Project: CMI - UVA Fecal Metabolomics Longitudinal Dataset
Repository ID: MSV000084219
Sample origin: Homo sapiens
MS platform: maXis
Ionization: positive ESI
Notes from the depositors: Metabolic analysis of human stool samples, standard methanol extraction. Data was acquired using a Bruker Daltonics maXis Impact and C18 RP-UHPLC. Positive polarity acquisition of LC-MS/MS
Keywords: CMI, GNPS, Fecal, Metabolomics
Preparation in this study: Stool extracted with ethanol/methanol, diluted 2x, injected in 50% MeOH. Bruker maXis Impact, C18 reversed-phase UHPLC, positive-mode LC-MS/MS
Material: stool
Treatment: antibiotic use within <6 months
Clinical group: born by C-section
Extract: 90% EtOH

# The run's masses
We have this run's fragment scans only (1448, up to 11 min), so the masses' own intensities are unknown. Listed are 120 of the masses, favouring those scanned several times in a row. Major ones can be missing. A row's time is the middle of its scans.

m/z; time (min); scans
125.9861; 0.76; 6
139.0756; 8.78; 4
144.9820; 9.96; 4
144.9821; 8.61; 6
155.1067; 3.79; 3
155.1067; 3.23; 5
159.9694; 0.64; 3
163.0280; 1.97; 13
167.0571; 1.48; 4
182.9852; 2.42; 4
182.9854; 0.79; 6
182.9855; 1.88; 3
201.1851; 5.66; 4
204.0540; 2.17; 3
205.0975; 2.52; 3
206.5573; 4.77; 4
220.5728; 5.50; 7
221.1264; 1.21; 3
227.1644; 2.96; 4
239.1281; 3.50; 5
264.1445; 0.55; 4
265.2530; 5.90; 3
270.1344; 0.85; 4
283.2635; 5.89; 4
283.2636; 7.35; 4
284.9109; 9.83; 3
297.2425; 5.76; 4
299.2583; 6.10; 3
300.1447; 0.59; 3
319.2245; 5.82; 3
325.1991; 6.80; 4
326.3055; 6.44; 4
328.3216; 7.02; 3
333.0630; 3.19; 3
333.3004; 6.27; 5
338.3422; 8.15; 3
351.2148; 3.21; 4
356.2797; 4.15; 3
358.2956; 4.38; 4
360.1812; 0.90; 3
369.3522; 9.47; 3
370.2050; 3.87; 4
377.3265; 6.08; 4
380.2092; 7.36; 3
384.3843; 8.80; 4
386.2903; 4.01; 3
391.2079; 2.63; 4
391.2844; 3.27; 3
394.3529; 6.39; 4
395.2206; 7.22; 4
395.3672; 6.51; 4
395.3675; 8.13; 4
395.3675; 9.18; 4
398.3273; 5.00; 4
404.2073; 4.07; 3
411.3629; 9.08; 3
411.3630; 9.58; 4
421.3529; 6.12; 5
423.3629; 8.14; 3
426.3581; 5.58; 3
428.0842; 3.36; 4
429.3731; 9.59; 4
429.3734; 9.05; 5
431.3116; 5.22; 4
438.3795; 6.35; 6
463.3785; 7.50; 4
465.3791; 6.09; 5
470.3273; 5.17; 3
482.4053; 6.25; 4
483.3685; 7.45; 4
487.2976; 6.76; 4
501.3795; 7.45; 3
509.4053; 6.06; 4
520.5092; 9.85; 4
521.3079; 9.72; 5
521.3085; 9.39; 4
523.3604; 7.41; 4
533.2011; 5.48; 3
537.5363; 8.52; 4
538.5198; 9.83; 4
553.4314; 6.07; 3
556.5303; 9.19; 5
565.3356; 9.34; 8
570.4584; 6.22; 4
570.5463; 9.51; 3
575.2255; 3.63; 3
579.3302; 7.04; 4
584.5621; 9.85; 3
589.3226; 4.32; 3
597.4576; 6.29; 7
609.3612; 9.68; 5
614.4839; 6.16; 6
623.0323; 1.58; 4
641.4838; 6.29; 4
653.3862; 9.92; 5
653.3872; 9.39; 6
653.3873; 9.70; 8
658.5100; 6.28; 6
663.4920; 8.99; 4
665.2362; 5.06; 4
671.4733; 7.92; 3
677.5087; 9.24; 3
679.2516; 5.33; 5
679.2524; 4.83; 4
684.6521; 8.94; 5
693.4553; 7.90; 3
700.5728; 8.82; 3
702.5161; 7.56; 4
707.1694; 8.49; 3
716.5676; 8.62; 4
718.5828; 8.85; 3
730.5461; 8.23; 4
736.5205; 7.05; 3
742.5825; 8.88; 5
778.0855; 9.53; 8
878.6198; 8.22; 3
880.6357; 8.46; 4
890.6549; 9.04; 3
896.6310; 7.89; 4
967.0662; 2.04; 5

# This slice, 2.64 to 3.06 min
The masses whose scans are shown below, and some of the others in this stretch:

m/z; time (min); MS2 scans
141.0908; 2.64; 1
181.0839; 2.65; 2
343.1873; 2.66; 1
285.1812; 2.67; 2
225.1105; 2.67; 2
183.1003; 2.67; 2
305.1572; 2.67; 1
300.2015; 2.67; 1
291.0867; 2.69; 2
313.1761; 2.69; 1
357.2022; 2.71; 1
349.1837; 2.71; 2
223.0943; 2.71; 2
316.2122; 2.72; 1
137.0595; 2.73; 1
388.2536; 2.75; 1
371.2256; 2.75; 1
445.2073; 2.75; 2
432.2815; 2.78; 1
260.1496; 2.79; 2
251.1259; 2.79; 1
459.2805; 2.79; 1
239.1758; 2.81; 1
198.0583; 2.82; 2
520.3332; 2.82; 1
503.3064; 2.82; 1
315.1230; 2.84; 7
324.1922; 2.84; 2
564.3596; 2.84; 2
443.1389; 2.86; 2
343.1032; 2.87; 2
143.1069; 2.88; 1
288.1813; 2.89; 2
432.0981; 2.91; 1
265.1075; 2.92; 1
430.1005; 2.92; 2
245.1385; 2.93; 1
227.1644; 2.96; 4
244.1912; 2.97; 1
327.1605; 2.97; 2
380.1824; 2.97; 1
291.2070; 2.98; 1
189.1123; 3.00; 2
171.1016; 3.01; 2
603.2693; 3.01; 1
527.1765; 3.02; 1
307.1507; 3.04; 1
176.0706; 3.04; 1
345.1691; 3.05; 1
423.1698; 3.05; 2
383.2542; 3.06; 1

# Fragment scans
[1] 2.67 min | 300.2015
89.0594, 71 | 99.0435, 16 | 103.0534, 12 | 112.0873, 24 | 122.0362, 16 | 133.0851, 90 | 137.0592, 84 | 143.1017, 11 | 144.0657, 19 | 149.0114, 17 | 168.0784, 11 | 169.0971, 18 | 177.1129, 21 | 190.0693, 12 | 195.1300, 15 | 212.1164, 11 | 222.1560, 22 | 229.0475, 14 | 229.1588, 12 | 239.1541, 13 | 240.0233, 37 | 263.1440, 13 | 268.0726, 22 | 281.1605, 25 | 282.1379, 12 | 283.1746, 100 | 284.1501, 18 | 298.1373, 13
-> [M+NH4]+ of C12H26O7; best candidate, uncertain: Hexaethylene glycol, OCCOCCOCCOCCOCCOCCO.
Peak formulas, by exact mass: 89.0594 = C4H9O2+ | 99.0435 = C5H7O2+ | 103.0534 = C8H7+ | 122.0362 = C7H6O2+• | 133.0851 = C6H13O3+ | 137.0592 = C8H9O2+ | 168.0784 = C9H12O3+• | 283.1746 = C12H27O7+ (loss of NH3)

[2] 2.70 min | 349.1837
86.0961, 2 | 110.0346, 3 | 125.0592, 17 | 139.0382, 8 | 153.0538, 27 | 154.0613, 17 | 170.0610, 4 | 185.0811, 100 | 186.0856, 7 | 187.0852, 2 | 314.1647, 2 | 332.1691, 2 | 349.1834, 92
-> Likely heptaethylene glycol, OCCOCCOCCOCCOCCOCCOCCO (C14H30O8, [M+Na]+). This ion alone may not settle the call.
Peak formulas, by exact mass: 125.0592 = C7H9O2+ | 139.0382 = C7H7O3+ | 153.0538 = C8H9O3+ | 185.0811 = C9H13O4+ | 349.1834 = precursor

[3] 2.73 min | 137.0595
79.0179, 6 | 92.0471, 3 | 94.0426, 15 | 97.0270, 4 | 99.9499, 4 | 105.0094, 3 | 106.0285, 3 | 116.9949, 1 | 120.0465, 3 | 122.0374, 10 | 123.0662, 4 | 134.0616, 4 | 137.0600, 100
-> Ion formula probably C8H9O2+.

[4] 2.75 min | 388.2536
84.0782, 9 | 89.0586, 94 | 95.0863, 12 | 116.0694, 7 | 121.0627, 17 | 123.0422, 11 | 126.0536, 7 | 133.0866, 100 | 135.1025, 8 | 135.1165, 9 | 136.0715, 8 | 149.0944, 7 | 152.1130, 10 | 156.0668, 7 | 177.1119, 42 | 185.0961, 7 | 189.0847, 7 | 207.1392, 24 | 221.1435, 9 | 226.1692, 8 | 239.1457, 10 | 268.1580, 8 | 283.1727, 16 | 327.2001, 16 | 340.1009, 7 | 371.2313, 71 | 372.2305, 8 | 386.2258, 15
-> Likely Octaethylene glycol, OCCOCCOCCOCCOCCOCCOCCOCCO (C16H34O9, [M+NH4]+).

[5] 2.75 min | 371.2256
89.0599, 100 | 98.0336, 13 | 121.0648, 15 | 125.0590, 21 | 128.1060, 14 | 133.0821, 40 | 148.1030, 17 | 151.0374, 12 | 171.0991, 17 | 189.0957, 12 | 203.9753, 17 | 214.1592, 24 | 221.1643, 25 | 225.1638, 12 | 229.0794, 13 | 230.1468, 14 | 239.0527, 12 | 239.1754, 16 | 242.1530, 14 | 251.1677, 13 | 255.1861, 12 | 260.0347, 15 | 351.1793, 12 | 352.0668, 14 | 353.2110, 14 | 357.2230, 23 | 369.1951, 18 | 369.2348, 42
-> Appears at about the same time as scan 4, and together they fit one molecule, C16H34O9, as [M+NH4]+ there and [M+H]+ here. From this scan alone: Fragments with one fitting formula: 121.0648 C8H9O+, 89.0599 C4H9O2+.

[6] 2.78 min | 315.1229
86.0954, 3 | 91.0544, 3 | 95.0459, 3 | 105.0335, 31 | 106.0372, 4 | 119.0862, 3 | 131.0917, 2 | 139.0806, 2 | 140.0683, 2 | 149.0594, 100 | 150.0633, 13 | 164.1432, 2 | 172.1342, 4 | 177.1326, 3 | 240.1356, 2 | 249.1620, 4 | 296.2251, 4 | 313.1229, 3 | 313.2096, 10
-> [M+H]+ of C18H18O5; a weak lead is Diethylene glycol dibenzoate, O=C(OCCOCCOC(=O)c1ccccc1)c1ccccc1 or something close to it. A better scan would help confirm this.
Peak formulas, by exact mass: 105.0335 = C7H5O+ | 149.0594 = C9H9O2+
Chance of each structure for C18H18O5 [M+H]+: Diethylene glycol dibenzoate, O=C(OCCOCCOC(=O)c1ccccc1)c1ccccc1, p=0.39 | none of these, p=0.61

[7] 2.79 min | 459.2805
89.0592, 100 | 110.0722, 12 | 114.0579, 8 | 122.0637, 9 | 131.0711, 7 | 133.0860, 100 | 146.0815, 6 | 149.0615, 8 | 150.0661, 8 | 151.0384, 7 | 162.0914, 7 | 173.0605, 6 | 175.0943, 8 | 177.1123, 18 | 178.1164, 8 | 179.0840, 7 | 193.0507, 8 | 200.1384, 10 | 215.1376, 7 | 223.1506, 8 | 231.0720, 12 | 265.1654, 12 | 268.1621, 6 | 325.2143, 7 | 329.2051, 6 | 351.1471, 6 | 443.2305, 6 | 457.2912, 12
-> Likely decaethylene glycol, OCCOCCOCCOCCOCCOCCOCCOCCOCCOCCO (C20H42O11, [M+H]+). Class: Organooxygen compounds.
Peak formulas, by exact mass: 89.0592 = C4H9O2+ | 131.0711 = C6H11O3+ | 133.0860 = C6H13O3+ | 151.0384 = C8H7O3+ | 173.0605 = C11H9O2+ | 177.1123 = C8H17O4+ | 231.0720 = C6H15O9+ | 265.1654 = C12H25O6+
Chance of each structure for C20H42O11 [M+H]+: decaethylene glycol, OCCOCCOCCOCCOCCOCCOCCOCCOCCOCCO, p=0.79 | none of these, p=0.21

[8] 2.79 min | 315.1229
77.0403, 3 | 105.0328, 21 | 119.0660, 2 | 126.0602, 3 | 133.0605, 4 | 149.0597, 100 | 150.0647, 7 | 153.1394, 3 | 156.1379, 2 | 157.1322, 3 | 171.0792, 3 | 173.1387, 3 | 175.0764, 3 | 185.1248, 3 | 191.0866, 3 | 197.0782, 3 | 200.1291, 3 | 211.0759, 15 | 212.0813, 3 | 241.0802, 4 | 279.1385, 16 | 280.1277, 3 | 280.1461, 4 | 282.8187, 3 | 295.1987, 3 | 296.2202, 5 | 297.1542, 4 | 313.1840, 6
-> [M+H]+ of C18H18O5; a weak lead is Diethylene glycol dibenzoate, O=C(OCCOCCOC(=O)c1ccccc1)c1ccccc1 or something close to it.
Peak formulas, by exact mass: 105.0328 = C7H5O+ | 149.0597 = C9H9O2+ | 211.0759 = C14H11O2+
Chance of each structure for C18H18O5 [M+H]+: Diethylene glycol dibenzoate, O=C(OCCOCCOC(=O)c1ccccc1)c1ccccc1, p=0.43 | none of these, p=0.57

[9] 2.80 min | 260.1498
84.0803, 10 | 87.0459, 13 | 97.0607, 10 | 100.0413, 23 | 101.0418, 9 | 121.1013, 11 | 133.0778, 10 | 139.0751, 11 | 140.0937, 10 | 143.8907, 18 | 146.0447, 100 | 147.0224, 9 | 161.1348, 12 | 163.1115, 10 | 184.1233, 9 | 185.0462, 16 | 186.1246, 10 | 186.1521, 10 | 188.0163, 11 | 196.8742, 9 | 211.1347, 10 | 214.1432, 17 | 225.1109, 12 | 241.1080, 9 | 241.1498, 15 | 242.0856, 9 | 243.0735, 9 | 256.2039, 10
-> Ion formula probably C12H22NO5+.

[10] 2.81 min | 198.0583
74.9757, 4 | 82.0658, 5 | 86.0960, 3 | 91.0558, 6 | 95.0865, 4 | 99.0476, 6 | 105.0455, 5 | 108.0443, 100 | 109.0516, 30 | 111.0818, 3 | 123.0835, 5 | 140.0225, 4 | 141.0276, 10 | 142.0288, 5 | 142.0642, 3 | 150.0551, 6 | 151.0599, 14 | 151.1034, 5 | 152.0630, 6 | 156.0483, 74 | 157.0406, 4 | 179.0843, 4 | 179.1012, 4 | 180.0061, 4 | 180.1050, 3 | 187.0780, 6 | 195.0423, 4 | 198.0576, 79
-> Ion formula probably C9H12NO2S+. A better scan would help confirm this.
Peak formulas, by exact mass: 82.0658 = C5H8N+ | 95.0865 = C7H11+ | 108.0443 = C6H6NO+ (loss of C3H6OS) | 109.0516 = C6H7NO+• | 150.0551 = C8H8NO2+ (loss of CH4S) | 156.0483 = C7H10NOS+ (loss of C2H2O) | 198.0576 = precursor

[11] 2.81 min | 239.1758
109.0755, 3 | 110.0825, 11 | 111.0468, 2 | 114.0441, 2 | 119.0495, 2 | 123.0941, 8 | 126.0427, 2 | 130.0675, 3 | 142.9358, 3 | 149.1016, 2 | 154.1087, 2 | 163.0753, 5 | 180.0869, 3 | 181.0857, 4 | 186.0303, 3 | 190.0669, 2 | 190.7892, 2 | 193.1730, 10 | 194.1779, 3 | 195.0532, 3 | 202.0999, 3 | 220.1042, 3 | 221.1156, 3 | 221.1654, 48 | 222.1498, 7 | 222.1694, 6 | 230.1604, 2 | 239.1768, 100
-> The ion is C13H23N2O2+.
Peak formulas, by exact mass: 109.0755 = C6H9N2+ | 119.0495 = C8H7O+ | 221.1654 = C13H21N2O+ (loss of H2O) | 222.1498 = C13H20NO2+ (loss of NH3) | 239.1768 = precursor

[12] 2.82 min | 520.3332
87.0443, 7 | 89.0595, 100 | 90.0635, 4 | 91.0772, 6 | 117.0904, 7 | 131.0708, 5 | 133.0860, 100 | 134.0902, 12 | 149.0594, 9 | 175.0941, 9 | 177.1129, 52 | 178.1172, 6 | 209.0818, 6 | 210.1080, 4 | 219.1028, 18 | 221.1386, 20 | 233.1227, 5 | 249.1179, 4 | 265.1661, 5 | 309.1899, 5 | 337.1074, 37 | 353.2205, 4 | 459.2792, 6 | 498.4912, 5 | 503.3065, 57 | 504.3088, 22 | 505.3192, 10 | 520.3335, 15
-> Level 3: C22H46O12 | [M+NH4]+ | undecaethylene glycol or isomer | O(CCOCCO)CCOCCOCCOCCOCCOCCOCCOCCOCCO. Belongs to Organic oxygen compounds > Organooxygen compounds.
Peak formulas, by exact mass: 87.0443 = C4H7O2+ | 89.0595 = C4H9O2+ | 131.0708 = C6H11O3+ | 133.0860 = C6H13O3+ | 177.1129 = C8H17O4+ | 221.1386 = C10H21O5+ | 503.3065 = C22H47O12+ (loss of NH3) | 520.3335 = precursor

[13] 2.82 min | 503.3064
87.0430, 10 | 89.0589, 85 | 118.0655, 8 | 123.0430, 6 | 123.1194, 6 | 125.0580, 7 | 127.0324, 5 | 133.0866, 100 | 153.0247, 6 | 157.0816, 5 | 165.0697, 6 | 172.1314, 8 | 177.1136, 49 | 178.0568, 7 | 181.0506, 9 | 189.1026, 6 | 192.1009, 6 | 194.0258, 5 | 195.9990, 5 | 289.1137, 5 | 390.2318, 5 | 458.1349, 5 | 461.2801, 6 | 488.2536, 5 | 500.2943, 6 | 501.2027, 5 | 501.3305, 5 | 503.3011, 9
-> Comes out with scan 12, and the two masses fit one molecule, C22H46O12, as [M+NH4]+ there and [M+H]+ here. Likely undecaethylene glycol, OCCOCCOCCOCCOCCOCCOCCOCCOCCOCCOCCO (C22H46O12, [M+H]+). Class: Organooxygen compounds.
Peak formulas, by exact mass: 89.0589 = C4H9O2+ | 133.0866 = C6H13O3+ | 165.0697 = C13H9+ | 181.0506 = C9H9O4+ | 289.1137 = C9H21O10+ | 503.3011 = precursor
Chance of each structure for C22H46O12 [M+H]+: undecaethylene glycol, OCCOCCOCCOCCOCCOCCOCCOCCOCCOCCOCCO, p=0.83 | none of these, p=0.17

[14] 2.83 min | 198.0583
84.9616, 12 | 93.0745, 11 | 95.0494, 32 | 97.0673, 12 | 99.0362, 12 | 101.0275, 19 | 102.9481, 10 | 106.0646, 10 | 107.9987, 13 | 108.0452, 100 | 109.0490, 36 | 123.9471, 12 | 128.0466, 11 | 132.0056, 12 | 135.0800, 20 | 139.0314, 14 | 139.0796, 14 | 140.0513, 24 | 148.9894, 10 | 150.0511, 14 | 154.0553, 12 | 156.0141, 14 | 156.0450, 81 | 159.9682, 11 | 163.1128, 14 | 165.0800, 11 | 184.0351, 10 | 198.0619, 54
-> Fragments with one fitting formula: 106.0646 C7H8N+, 95.0494 C6H7O+.

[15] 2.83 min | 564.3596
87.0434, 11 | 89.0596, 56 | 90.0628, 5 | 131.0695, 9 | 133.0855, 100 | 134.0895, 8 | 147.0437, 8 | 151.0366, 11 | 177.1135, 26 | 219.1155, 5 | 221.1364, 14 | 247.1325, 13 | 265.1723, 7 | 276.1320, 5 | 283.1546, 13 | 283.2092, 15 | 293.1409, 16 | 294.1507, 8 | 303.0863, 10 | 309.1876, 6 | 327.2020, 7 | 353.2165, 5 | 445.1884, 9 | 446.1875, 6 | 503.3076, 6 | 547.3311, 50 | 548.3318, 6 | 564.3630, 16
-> C24H50O13, [M+NH4]+: dodecaethylene glycol or an isomer (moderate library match). C(COCCOCCOCCOCCOCCOCCO)OCCOCCOCCOCCOCCO. Belongs to Organic oxygen compounds / Organooxygen compounds.
Peak formulas, by exact mass: 87.0434 = C4H7O2+ | 89.0596 = C4H9O2+ | 131.0695 = C6H11O3+ | 133.0855 = C6H13O3+ | 547.3311 = C24H51O13+ (loss of NH3) | 564.3630 = precursor

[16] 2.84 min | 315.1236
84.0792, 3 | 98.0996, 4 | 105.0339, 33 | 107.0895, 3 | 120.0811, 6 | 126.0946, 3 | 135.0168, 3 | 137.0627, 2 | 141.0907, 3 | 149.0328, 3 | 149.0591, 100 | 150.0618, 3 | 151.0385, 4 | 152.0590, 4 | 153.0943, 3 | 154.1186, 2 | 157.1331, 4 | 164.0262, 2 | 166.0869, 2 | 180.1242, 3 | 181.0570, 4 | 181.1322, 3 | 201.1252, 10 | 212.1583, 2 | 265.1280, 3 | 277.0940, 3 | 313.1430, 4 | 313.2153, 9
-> [M+H]+ of C18H18O5; a weak lead is Diethylene glycol dibenzoate, O=C(OCCOCCOC(=O)c1ccccc1)c1ccccc1 or something close to it. A better scan would help confirm this.
Peak formulas, by exact mass: 105.0339 = C7H5O+ | 149.0591 = C9H9O2+
Chance of each structure for C18H18O5 [M+H]+: Diethylene glycol dibenzoate, O=C(OCCOCCOC(=O)c1ccccc1)c1ccccc1, p=0.39 | none of these, p=0.61

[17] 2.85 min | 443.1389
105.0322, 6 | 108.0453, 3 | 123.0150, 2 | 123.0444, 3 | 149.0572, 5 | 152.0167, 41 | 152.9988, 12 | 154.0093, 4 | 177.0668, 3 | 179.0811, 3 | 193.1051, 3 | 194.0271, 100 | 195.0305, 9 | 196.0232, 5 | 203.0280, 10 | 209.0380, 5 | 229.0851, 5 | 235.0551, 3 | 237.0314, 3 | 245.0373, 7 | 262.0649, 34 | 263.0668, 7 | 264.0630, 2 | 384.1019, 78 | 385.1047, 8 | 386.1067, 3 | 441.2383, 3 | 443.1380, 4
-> Ranked ion formulas (unconfirmed): C21H23N4O5S+, score 0.46.

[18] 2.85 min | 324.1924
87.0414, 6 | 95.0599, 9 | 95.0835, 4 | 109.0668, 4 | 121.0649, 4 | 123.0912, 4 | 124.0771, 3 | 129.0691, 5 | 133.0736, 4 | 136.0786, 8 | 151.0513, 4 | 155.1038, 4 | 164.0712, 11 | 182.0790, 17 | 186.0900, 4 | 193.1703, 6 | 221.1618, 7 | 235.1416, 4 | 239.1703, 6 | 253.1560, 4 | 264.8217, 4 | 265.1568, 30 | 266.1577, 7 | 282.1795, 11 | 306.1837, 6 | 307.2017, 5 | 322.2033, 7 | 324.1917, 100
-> Ion formula probably C16H26N3O4+. A better scan would help confirm this.

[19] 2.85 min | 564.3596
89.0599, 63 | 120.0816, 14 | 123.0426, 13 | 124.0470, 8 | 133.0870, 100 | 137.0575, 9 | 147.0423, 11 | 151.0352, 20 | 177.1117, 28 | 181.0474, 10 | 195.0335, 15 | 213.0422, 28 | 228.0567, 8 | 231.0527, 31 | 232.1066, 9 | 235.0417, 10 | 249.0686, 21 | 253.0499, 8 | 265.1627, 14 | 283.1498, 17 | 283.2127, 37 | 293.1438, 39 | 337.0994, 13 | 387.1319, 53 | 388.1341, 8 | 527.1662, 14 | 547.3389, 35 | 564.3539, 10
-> Likely dodecaethylene glycol, OCCOCCOCCOCCOCCOCCOCCOCCOCCOCCOCCOCCO (C24H50O13, [M+NH4]+).

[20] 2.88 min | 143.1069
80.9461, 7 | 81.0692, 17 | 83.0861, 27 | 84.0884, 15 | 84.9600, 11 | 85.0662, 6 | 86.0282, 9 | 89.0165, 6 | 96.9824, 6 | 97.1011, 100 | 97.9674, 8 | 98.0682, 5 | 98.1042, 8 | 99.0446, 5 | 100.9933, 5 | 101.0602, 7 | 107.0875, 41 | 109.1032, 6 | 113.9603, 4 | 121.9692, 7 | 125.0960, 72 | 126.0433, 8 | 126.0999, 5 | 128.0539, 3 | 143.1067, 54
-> C8H15O2+; most likely C8H14O2 as [M+H]+. No structure assigned. A better scan would help confirm this.
Peak formulas, by exact mass: 81.0692 = C6H9+ (loss of C2H6O2) | 83.0861 = C6H11+ (loss of C2H4O2) | 97.1011 = C7H13+ (loss of CH2O2) | 99.0446 = C5H7O2+ (loss of C3H8) | 101.0602 = C5H9O2+ (loss of C3H6) | 125.0960 = C8H13O+ (loss of H2O) | 143.1067 = precursor
Chance of each structure for C8H14O2 [M+H]+: gamma-Octanolactone, CCCCC1CCC(=O)O1, p=0.15 | 4-butyloxolan-2-one, CCCCC1COC(=O)C1, p=0.07 | CCCC1CCCC(=O)O1, p=0.06 | none of these, p=0.72

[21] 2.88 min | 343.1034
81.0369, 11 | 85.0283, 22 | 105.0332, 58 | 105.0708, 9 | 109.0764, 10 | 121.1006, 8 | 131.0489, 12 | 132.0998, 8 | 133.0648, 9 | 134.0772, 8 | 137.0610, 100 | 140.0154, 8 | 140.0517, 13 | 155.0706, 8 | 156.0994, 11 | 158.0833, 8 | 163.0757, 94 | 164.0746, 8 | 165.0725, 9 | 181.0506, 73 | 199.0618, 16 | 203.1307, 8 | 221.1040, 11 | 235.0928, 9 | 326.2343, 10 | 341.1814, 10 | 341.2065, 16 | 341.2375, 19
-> The ion is C15H19O9+. A better scan would help confirm this.
Peak formulas, by exact mass: 85.0283 = C4H5O2+ | 105.0332 = C7H5O+ | 105.0708 = C8H9+ | 121.1006 = C9H13+ | 131.0489 = C9H7O+ | 133.0648 = C9H9O+ | 155.0706 = C8H11O3+ | 163.0757 = C10H11O2+ | 181.0506 = C9H9O4+

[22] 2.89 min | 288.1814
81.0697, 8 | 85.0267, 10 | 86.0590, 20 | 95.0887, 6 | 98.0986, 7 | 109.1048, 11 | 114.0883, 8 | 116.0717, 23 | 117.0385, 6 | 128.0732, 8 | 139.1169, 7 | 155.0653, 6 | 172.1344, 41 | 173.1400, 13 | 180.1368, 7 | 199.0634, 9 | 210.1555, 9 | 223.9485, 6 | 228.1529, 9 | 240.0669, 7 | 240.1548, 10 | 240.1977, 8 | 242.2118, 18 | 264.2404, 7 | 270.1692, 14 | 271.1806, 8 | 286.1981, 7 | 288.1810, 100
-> The ion is C14H26NO5+. A better scan would help confirm this.

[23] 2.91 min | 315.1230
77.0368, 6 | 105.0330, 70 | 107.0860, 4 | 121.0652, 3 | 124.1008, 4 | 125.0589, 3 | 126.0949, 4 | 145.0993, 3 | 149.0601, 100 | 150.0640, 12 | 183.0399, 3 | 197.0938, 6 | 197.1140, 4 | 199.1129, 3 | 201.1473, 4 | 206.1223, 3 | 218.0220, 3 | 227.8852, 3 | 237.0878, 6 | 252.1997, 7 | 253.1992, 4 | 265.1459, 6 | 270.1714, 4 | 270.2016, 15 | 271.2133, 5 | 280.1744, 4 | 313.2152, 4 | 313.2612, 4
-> Likely Diethylene glycol dibenzoate, O=C(OCCOCCOC(=O)c1ccccc1)c1ccccc1 or a close isomer (C18H18O5, [M+H]+). Class: Benzene and substituted derivatives.
Peak formulas, by exact mass: 105.0330 = C7H5O+ | 107.0860 = C8H11+ | 149.0601 = C9H9O2+
Chance of each structure for C18H18O5 [M+H]+: Diethylene glycol dibenzoate, O=C(OCCOCCOC(=O)c1ccccc1)c1ccccc1, p=0.43 | none of these, p=0.57

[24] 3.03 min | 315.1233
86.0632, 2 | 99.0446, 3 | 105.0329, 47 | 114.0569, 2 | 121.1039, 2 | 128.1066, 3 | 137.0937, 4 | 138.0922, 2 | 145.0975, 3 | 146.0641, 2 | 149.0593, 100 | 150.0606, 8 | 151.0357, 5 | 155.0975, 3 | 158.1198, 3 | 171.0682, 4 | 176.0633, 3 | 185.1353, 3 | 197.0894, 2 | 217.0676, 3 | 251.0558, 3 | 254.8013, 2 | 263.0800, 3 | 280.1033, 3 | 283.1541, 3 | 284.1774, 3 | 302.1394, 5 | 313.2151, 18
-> [M+H]+ of C18H18O5; a weak lead is Diethylene glycol dibenzoate, O=C(OCCOCCOC(=O)c1ccccc1)c1ccccc1 or something close to it. A better scan would help confirm this.
Peak formulas, by exact mass: 105.0329 = C7H5O+ | 149.0593 = C9H9O2+
Chance of each structure for C18H18O5 [M+H]+: Diethylene glycol dibenzoate, O=C(OCCOCCOC(=O)c1ccccc1)c1ccccc1, p=0.46 | none of these, p=0.54

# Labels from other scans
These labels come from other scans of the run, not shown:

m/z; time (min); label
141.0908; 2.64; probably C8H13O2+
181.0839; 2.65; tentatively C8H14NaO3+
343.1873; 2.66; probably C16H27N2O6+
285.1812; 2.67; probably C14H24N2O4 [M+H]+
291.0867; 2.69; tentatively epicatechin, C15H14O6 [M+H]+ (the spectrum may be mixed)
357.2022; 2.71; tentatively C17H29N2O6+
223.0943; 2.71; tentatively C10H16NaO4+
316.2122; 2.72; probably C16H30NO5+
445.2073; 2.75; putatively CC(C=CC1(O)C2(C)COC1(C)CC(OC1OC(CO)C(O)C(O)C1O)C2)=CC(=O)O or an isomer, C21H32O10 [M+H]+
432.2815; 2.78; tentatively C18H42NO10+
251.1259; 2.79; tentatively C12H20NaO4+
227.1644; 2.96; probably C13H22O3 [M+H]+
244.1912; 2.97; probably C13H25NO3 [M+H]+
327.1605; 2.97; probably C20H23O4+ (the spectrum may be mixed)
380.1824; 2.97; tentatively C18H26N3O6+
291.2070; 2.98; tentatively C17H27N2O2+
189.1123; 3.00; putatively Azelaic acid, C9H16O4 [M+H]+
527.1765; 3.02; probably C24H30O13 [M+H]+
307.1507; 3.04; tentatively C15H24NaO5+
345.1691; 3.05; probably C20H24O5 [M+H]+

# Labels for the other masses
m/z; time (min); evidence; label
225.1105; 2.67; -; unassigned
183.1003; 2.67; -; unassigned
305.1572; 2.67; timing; probably [M+Na]+ of the molecule that gives 300.2015 (tentatively Hexaethylene glycol), usually a lab contaminant
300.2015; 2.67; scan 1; tentatively Hexaethylene glycol, C12H26O7 [M+NH4]+, usually a lab contaminant
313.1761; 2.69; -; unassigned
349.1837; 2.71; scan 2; likely heptaethylene glycol, C14H30O8 [M+Na]+, usually a lab contaminant
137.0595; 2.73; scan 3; tentatively C8H9O2+
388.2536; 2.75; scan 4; likely Octaethylene glycol, C16H34O9 [M+NH4]+, usually a lab contaminant
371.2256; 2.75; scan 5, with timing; probably [M+H]+ of the molecule that gives 388.2536 (likely Octaethylene glycol), usually a lab contaminant
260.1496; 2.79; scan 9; tentatively C12H22NO5+
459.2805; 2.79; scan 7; likely decaethylene glycol, C20H42O11 [M+H]+, usually a lab contaminant
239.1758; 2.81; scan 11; C13H23N2O2+
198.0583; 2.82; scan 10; tentatively C9H12NO2S+
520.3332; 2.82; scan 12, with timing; probably [M+NH4]+ of the molecule that gives 503.3064 (likely undecaethylene glycol), usually a lab contaminant
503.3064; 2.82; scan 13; likely undecaethylene glycol, C22H46O12 [M+H]+, usually a lab contaminant
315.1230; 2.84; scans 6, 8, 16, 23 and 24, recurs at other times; likely Diethylene glycol dibenzoate or an isomer, C18H18O5 [M+H]+, usually a lab contaminant (perhaps background, or a peak's tail)
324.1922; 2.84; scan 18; tentatively C16H26N3O4+
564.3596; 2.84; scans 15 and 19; likely dodecaethylene glycol, C24H50O13 [M+NH4]+, usually a lab contaminant
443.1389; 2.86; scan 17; unassigned
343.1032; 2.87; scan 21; probably C15H19O9+
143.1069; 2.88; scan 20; probably C8H14O2 [M+H]+
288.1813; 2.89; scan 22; probably C14H26NO5+
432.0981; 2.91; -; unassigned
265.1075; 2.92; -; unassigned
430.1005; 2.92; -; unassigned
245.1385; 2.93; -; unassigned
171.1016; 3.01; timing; probably [M+H-H2O]+ of the molecule that gives 189.1123 (putatively Azelaic acid)
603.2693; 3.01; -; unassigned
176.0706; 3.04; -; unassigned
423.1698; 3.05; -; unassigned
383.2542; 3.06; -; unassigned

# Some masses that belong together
- At 2.67 min, 2 masses probably come from one molecule, tentatively Hexaethylene glycol (C12H26O7), usually a lab contaminant: 300.2015 [M+NH4]+ and 305.1572 [M+Na]+.
- At 2.75 min, 2 masses probably come from one molecule, likely Octaethylene glycol (C16H34O9), usually a lab contaminant: 388.2536 [M+NH4]+ and 371.2256 [M+H]+.
- At 2.82 min, 2 masses probably come from one molecule, likely undecaethylene glycol (C22H46O12), usually a lab contaminant: 503.3064 [M+H]+ and 520.3332 [M+NH4]+.
- At 3.00 min, 2 masses probably come from one molecule, putatively Azelaic acid (C9H16O4): 189.1123 [M+H]+ and 171.1016 [M+H-H2O]+.